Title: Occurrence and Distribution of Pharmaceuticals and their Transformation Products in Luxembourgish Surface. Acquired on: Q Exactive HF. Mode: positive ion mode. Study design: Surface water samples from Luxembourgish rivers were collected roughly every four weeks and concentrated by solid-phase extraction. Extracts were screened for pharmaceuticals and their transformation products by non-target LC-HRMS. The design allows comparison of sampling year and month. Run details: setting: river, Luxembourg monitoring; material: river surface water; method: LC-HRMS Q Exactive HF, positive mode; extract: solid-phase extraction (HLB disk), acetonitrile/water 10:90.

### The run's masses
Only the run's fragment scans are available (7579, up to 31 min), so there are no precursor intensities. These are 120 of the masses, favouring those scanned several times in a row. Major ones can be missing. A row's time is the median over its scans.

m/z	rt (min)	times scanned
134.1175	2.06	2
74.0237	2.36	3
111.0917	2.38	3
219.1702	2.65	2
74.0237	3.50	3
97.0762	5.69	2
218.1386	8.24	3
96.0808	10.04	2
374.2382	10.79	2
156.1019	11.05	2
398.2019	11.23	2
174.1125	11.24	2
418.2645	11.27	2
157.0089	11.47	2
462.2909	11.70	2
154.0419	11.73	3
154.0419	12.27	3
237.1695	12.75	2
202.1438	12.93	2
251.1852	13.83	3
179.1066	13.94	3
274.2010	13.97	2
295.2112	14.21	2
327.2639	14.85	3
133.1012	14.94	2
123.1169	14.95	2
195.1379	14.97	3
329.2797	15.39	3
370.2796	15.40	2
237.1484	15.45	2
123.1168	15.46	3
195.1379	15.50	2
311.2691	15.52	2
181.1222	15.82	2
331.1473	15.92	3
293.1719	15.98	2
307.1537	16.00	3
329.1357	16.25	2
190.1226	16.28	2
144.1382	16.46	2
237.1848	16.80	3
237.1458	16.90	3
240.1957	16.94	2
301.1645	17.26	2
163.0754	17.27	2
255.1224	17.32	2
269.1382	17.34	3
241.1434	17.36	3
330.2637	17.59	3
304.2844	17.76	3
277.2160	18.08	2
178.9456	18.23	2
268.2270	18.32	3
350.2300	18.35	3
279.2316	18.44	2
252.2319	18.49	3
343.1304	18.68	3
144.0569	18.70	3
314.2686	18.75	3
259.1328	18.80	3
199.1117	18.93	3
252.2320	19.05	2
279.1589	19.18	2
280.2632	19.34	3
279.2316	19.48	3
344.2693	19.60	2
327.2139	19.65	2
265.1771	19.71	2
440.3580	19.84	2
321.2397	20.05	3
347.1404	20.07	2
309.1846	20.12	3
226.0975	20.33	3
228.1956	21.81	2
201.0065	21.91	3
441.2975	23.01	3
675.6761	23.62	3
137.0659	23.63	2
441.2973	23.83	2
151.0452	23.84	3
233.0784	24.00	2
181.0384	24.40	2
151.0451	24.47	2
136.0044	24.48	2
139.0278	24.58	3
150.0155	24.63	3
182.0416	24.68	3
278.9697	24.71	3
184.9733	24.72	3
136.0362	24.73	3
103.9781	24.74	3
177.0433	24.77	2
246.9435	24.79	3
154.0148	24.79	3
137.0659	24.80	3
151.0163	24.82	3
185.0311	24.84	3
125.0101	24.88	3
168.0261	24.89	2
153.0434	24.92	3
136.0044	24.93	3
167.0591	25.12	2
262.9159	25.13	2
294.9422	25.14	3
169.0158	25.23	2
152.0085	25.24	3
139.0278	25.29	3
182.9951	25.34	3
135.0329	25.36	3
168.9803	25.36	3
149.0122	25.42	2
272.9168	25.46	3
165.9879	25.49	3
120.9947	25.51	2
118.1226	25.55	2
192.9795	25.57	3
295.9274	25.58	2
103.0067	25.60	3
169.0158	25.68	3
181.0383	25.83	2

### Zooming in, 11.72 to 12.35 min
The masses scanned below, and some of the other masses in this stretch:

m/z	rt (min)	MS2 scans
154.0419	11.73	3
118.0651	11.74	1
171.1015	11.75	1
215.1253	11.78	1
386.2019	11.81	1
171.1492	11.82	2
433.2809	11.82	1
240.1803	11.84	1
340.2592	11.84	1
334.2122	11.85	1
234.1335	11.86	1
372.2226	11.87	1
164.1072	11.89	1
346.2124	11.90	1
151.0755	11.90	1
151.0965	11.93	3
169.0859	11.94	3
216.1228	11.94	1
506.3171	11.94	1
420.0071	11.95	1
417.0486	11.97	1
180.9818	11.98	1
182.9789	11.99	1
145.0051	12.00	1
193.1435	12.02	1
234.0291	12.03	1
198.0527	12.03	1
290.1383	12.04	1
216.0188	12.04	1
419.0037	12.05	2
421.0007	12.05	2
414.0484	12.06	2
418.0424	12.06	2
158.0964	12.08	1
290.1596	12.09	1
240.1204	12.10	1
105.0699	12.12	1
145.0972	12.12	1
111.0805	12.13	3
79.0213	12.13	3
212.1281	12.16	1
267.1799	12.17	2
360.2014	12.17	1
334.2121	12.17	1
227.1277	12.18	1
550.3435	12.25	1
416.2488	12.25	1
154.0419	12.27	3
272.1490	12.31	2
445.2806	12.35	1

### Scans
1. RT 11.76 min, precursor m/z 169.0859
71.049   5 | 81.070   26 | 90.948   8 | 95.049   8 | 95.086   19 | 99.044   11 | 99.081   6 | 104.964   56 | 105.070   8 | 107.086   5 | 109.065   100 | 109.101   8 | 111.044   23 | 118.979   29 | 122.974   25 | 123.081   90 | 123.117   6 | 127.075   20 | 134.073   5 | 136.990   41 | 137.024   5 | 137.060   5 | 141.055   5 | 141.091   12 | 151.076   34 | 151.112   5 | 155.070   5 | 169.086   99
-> Mass differences fit H2O to 151.076, C2H2O to 127.075, CH2O2 to 123.081, C2H4O2 to 109.065. By mass alone: 155.070 C8H11O3+, 141.091 C8H13O2+, 141.055 C7H9O3+, 127.075 C7H11O2+, 123.081 C8H11O+, 111.044 C6H7O2+, 109.101 C8H13+, 109.065 C7H9O+, 105.070 C8H9+, 99.081 C6H11O+, 99.044 C5H7O2+, 95.086 C7H11+, 95.049 C6H7O+, 81.070 C6H9+. No confident formula. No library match.

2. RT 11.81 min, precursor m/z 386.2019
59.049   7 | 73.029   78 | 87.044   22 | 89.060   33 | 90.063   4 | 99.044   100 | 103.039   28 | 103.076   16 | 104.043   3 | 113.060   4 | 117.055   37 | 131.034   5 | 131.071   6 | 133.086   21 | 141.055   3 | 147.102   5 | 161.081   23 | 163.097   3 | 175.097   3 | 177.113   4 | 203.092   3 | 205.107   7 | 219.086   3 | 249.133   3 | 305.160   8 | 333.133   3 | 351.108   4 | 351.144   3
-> Likely formula C15H28O10 ([M+NH4]+, ion C15H32NO10+). Estimated probability 0.93. Class: Carboxylic acids and derivatives.
Annotated peaks: 305.160 = C14H25O7+; 205.107 = C9H17O5+ loss of C6H15NO5; 161.081 = C7H13O4+; 147.102 = C7H15O3+; 133.086 = C6H13O3+; 131.071 = C6H11O3+; 131.034 = C5H7O4+; 117.055 = C5H9O3+; 103.076 = C5H11O2+; 103.039 = C4H7O3+; 99.044 = C5H7O2+; 89.060 = C4H9O2+; 87.044 = C4H7O2+; 73.029 = C3H5O2+; 59.049 = C3H7O+

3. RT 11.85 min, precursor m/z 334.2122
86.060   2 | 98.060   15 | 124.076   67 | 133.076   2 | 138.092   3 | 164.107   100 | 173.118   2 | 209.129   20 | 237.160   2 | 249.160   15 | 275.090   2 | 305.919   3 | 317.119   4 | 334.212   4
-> Likely formula C18H27N3O3 ([M+H]+, ion C18H28N3O3+). Estimated probability 0.92.
Annotated peaks: 334.212 = C18H28N3O3+ precursor; 249.160 = C14H21N2O2+ loss of C4H7NO; 209.129 = C11H17N2O2+ loss of C7H11NO; 164.107 = C10H14NO+ loss of C8H14N2O2; 124.076 = C7H10NO+; 98.060 = C5H8NO+
Chance of each structure for C18H27N3O3 [M+H]+: O=C1CCCN1C=CCC(CCN1CCCC1=O)N1CCCC1=O (in silico), p=0.07; O=C1CCCN1C1CC(N2CCCC2=O)CC(N2CCCC2=O)C1 (in silico), p=0.03; none of these, p=0.90

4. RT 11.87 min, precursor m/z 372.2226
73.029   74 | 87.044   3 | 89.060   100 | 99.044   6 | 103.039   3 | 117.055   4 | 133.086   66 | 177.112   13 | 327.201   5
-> Likely formula C15H30O9 ([M+NH4]+, ion C15H34NO9+). Estimated probability 0.98. Class: Carboxylic acids and derivatives.
Annotated peaks: 327.201 = C14H31O8+ loss of CH3NO; 177.112 = C8H17O4+ loss of C7H17NO5; 133.086 = C6H13O3+; 99.044 = C5H7O2+; 89.060 = C4H9O2+; 73.029 = C3H5O2+
Chance of each structure for C15H30O9 [M+NH4]+: O=COCCOCCOCCOCCOCCOCCOCCO (in silico), p=0.22; O=C(O)CCOCCOCCOCCOCCOCCOCCO, p=0.05; none of these, p=0.73

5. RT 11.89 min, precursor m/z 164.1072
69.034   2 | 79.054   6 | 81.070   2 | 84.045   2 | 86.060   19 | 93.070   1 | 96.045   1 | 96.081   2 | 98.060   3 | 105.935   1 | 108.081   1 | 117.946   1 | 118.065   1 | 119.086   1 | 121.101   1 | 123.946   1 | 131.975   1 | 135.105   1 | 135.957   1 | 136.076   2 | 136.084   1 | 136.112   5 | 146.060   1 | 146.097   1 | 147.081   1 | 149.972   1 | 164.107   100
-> Ion formula C10H14NO+; adduct and structure open. Estimated probability 0.93.
Annotated peaks: 164.107 = C10H14NO+ precursor; 147.081 = C10H11O+ loss of NH3; 146.097 = C10H12N+ loss of H2O; 136.112 = C9H14N+ loss of CO; 136.076 = C8H10NO+ loss of C2H4; 121.101 = C9H13+ loss of HNCO; 119.086 = C9H11+ loss of CH3NO; 108.081 = C7H10N+ loss of C3H4O; 98.060 = C5H8NO+ loss of C5H6; 96.081 = C6H10N+ loss of C4H4O; 96.045 = C5H6NO+ loss of C5H8; 93.070 = C7H9+ loss of C3H5NO; 86.060 = C4H8NO+ loss of C6H6; 84.045 = C4H6NO+ loss of C6H8; 81.070 = C6H9+ loss of C4H5NO; 79.054 = C6H7+ loss of C4H7NO; 69.034 = C4H5O+ loss of C6H9N

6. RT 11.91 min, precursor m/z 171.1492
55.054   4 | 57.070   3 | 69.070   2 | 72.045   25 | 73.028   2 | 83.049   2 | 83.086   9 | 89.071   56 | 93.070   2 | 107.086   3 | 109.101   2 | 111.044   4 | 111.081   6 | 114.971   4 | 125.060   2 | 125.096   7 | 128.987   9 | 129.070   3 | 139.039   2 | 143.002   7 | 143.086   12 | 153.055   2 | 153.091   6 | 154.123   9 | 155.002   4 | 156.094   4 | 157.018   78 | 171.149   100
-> Tentative composition C9H19N2O+. Estimated probability 0.81.
Annotated peaks: 171.149 = C9H19N2O+ precursor; 154.123 = C9H16NO+ loss of NH3; 125.096 = C8H13O+ loss of CH6N2; 111.081 = C7H11O+ loss of C2H8N2; 89.071 = C3H9N2O+ loss of C6H10; 83.086 = C6H11+ loss of C3H8N2O; 72.045 = C3H6NO+ loss of C6H13N; 55.054 = C4H7+ loss of C5H12N2O

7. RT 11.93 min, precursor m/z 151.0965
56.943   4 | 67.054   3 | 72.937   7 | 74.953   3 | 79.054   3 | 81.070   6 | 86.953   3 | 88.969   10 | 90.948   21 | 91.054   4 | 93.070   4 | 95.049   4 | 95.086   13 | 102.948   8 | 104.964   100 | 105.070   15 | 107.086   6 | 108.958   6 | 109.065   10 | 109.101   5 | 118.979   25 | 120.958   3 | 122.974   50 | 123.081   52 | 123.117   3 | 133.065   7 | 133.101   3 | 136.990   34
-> Likely formula C6H14O4 ([M+H]+, ion C6H15O4+). Some main peaks are unassigned, so the spectrum may be mixed.

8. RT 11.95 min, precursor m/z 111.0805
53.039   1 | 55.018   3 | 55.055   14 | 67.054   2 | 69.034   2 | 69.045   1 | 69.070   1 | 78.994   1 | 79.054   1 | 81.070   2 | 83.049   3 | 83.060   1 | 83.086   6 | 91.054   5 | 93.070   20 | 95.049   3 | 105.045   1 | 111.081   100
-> Ion formula C7H11O+; adduct and structure open. Estimated probability 1.00.
Annotated peaks: 111.081 = C7H11O+ precursor; 95.049 = C6H7O+ loss of CH4; 93.070 = C7H9+ loss of H2O; 83.086 = C6H11+ loss of CO; 83.049 = C5H7O+ loss of C2H4; 81.070 = C6H9+ loss of CH2O; 79.054 = C6H7+ loss of CH4O; 69.070 = C5H9+ loss of C2H2O; 69.034 = C4H5O+ loss of C3H6; 67.054 = C5H7+ loss of C2H4O; 55.055 = C4H7+ loss of C3H4O; 55.018 = C3H3O+ loss of C4H8; 53.039 = C4H5+ loss of C3H6O

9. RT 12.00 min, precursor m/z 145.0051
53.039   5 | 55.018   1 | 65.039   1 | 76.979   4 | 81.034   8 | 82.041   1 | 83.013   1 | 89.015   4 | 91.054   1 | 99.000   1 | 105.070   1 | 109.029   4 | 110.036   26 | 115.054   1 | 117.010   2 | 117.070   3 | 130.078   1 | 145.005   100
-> Ion formula C6H6ClO2+; adduct and structure open. Possibly formed in the source. Estimated probability 0.99.
Annotated peaks: 145.005 = C6H6ClO2+ precursor; 117.010 = C5H6ClO+ loss of CO; 110.036 = C6H6O2+•; 109.029 = C6H5O2+ loss of HCl; 89.015 = C4H6Cl+ loss of C2O2; 81.034 = C5H5O+ loss of CHClO; 76.979 = C2H2ClO+ loss of C4H4O; 53.039 = C4H5+ loss of C2HClO2

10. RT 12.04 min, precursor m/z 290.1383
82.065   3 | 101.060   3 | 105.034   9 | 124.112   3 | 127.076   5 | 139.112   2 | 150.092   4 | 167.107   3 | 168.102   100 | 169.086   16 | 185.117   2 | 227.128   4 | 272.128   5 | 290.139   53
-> Level 2: Benzoylecgonine | C16H19NO4 | [M+H]+ | CN1C2CCC1C(C(=O)O)C(OC(=O)c1ccccc1)C2 Isomers are not excluded. Belongs to Benzenoids > Benzene and substituted derivatives.
Annotated peaks: 290.139 = C16H20NO4+ precursor; 272.128 = C16H18NO3+ loss of H2O; 168.102 = C9H14NO2+ (piece *C1CC2CCC(C1C(=O)O)N2C); 150.092 = C9H12NO+ loss of C7H8O3; 124.112 = C8H14N+ loss of C8H6O4; 105.034 = C7H5O+ benzoyl; 82.065 = C5H8N+

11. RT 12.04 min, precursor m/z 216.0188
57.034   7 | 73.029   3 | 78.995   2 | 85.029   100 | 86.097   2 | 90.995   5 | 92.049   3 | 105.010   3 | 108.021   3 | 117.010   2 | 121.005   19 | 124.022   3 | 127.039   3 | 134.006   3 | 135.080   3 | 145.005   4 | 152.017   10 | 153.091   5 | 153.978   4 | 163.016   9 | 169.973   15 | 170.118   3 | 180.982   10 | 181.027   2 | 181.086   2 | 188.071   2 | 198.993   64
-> Likely metal adduct ion. Estimated probability 0.52.

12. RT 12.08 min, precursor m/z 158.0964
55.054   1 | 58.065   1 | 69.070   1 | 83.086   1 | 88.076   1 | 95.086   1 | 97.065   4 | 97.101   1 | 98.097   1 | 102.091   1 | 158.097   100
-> Ion formula C11H12N+; adduct and structure open. A better scan would help confirm this.

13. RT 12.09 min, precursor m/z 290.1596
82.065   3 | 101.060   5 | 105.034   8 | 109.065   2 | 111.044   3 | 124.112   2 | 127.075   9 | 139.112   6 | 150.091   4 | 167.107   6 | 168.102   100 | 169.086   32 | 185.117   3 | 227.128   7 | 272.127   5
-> Tentative composition C13H24NO6+. This spectrum alone may not be enough to confirm it. Estimated probability 0.68.
Annotated peaks: 227.128 = C12H19O4+ loss of CH5NO2; 169.086 = C9H13O3+ loss of C4H11NO3; 168.102 = C9H14NO2+ loss of C4H10O4; 167.107 = C10H15O2+ loss of C3H9NO4; 139.112 = C9H15O+ loss of C4H9NO5; 127.075 = C7H11O2+ loss of C6H13NO4; 105.034 = C7H5O+; 101.060 = C5H9O2+ loss of C8H15NO4

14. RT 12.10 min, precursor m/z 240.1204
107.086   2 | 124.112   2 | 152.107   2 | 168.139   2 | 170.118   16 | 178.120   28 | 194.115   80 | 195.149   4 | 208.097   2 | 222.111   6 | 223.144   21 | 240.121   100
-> Likely formula C10H19NO4 ([M+Na]+, ion C10H19NNaO4+). Estimated probability 0.91.
Annotated peaks: 240.121 = C10H19NNaO4+ precursor; 222.111 = C10H17NNaO3+ loss of H2O; 194.115 = C9H17NNaO2+ loss of CH2O2; 178.120 = C9H17NNaO+ loss of CH2O3; 170.118 = C9H16NO2+ loss of CH3NaO2

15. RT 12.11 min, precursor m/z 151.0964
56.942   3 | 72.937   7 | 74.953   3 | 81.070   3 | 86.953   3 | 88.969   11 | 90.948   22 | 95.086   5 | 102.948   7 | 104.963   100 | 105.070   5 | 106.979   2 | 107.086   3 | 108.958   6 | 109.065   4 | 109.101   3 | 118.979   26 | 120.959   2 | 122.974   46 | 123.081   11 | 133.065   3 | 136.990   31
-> Likely formula C6H14O4 ([M+H]+, ion C6H15O4+). Some main peaks are unassigned, so the spectrum may be mixed.

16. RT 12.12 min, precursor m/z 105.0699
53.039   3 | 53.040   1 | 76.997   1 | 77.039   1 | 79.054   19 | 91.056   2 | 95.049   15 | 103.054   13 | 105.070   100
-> Ion formula C8H9+; adduct and structure open.

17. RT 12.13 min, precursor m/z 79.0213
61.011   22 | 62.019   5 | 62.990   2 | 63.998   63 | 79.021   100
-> C2H6OS, seen as [M+H]+; assigned to Dimethyl sulfoxide, C[S+](C)[O-]. Estimated probability 0.90.
Annotated peaks: 79.021 = C2H7OS+ precursor; 61.011 = C2H5S+ loss of H2O
Chance of each structure for C2H6OS [M+H]+: Dimethyl sulfoxide, C[S+](C)[O-], p=0.90; none of these, p=0.10

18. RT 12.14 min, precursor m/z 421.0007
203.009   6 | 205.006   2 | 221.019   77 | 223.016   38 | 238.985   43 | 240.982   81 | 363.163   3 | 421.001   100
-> [M+Na]+ of C12H19Cl3O8; a weak lead is Sucralose, OCC1OC(OC2(CCl)OC(CCl)C(O)C2O)C(O)C(O)C1Cl or something close to it. What was isolated is the M+2 isotope of that ion. Estimated probability 0.64.

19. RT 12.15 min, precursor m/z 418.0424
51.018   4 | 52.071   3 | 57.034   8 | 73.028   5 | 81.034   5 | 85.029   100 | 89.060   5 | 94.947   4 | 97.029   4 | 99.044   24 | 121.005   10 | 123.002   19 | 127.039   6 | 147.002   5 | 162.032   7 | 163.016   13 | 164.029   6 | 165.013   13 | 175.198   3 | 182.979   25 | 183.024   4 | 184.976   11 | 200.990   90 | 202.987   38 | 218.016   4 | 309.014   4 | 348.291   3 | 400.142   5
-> By mass alone: 127.039 C6H7O3+, 99.044 C5H7O2+, 85.029 C4H5O2+, 73.028 C3H5O2+, 57.034 C3H5O+. No confident formula. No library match.

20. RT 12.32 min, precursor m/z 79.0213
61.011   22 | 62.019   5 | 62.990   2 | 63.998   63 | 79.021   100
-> C2H6OS, seen as [M+H]+; assigned to Dimethyl sulfoxide, C[S+](C)[O-]. Estimated probability 0.90.
Annotated peaks: 79.021 = C2H7OS+ precursor; 61.011 = C2H5S+ loss of H2O
Chance of each structure for C2H6OS [M+H]+: Dimethyl sulfoxide, C[S+](C)[O-], p=0.90; none of these, p=0.10

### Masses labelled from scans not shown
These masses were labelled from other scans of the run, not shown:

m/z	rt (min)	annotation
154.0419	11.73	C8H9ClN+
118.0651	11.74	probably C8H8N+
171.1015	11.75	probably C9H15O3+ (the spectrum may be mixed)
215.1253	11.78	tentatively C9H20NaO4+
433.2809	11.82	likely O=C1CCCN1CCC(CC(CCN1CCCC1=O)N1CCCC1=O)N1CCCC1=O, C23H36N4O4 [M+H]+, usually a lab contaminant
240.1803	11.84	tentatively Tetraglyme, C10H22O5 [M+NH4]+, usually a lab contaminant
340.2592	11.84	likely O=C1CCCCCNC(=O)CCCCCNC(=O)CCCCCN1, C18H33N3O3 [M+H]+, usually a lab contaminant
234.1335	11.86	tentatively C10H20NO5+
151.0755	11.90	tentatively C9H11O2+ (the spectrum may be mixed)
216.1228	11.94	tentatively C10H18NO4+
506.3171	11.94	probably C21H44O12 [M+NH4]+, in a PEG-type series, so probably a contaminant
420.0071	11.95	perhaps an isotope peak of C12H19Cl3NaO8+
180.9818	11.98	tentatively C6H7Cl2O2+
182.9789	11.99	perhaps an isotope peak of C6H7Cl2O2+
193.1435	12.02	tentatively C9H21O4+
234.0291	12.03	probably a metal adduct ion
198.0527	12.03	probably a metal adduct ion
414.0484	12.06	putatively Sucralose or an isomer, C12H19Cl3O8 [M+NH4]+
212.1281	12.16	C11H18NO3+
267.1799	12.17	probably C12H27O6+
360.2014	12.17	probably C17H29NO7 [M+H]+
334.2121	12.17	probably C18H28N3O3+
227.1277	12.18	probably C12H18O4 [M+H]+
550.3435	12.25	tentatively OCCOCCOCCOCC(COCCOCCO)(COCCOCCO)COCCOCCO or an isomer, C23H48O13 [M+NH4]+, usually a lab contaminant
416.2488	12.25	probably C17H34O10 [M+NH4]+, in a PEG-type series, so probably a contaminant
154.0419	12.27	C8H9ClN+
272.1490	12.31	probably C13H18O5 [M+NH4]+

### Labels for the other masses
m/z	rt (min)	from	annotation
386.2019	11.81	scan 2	probably C15H28O10 [M+NH4]+
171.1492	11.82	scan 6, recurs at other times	tentatively C9H19N2O+ (perhaps background, or a peak's tail)
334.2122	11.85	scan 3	probably C18H27N3O3 [M+H]+
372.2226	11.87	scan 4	probably C15H30O9 [M+NH4]+, in a PEG-type series, so probably a contaminant
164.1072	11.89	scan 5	C10H14NO+
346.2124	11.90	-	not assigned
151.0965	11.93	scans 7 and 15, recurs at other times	probably C6H14O4 [M+H]+ (the spectrum may be mixed) (perhaps background, or a peak's tail)
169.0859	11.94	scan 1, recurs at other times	not assigned (perhaps background, or a peak's tail)
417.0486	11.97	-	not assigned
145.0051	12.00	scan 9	C6H6ClO2+
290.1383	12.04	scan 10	putatively Benzoylecgonine, C16H19NO4 [M+H]+
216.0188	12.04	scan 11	probably a metal adduct ion
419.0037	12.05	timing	probably [M+Na]+ of the molecule that gives 414.0484 (putatively Sucralose or an isomer)
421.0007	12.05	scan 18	perhaps an isotope peak of C12H19Cl3NaO8+
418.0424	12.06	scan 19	not assigned
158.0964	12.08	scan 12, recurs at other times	probably C11H12N+ (perhaps background, or a peak's tail)
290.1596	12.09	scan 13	tentatively C13H24NO6+
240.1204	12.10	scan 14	probably C10H19NO4 [M+Na]+
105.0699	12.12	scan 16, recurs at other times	probably C8H9+ (perhaps background, or a peak's tail)
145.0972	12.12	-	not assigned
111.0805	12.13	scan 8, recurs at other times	C7H11O+ (perhaps background, or a peak's tail)
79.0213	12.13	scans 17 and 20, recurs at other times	Dimethyl sulfoxide, C2H6OS [M+H]+, usually a lab contaminant (perhaps background, or a peak's tail)
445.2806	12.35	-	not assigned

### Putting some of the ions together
- At 12.06 min, 2 masses probably come from one molecule, putatively Sucralose or an isomer (C12H19Cl3O8): 414.0484 [M+NH4]+ and 419.0037 [M+Na]+.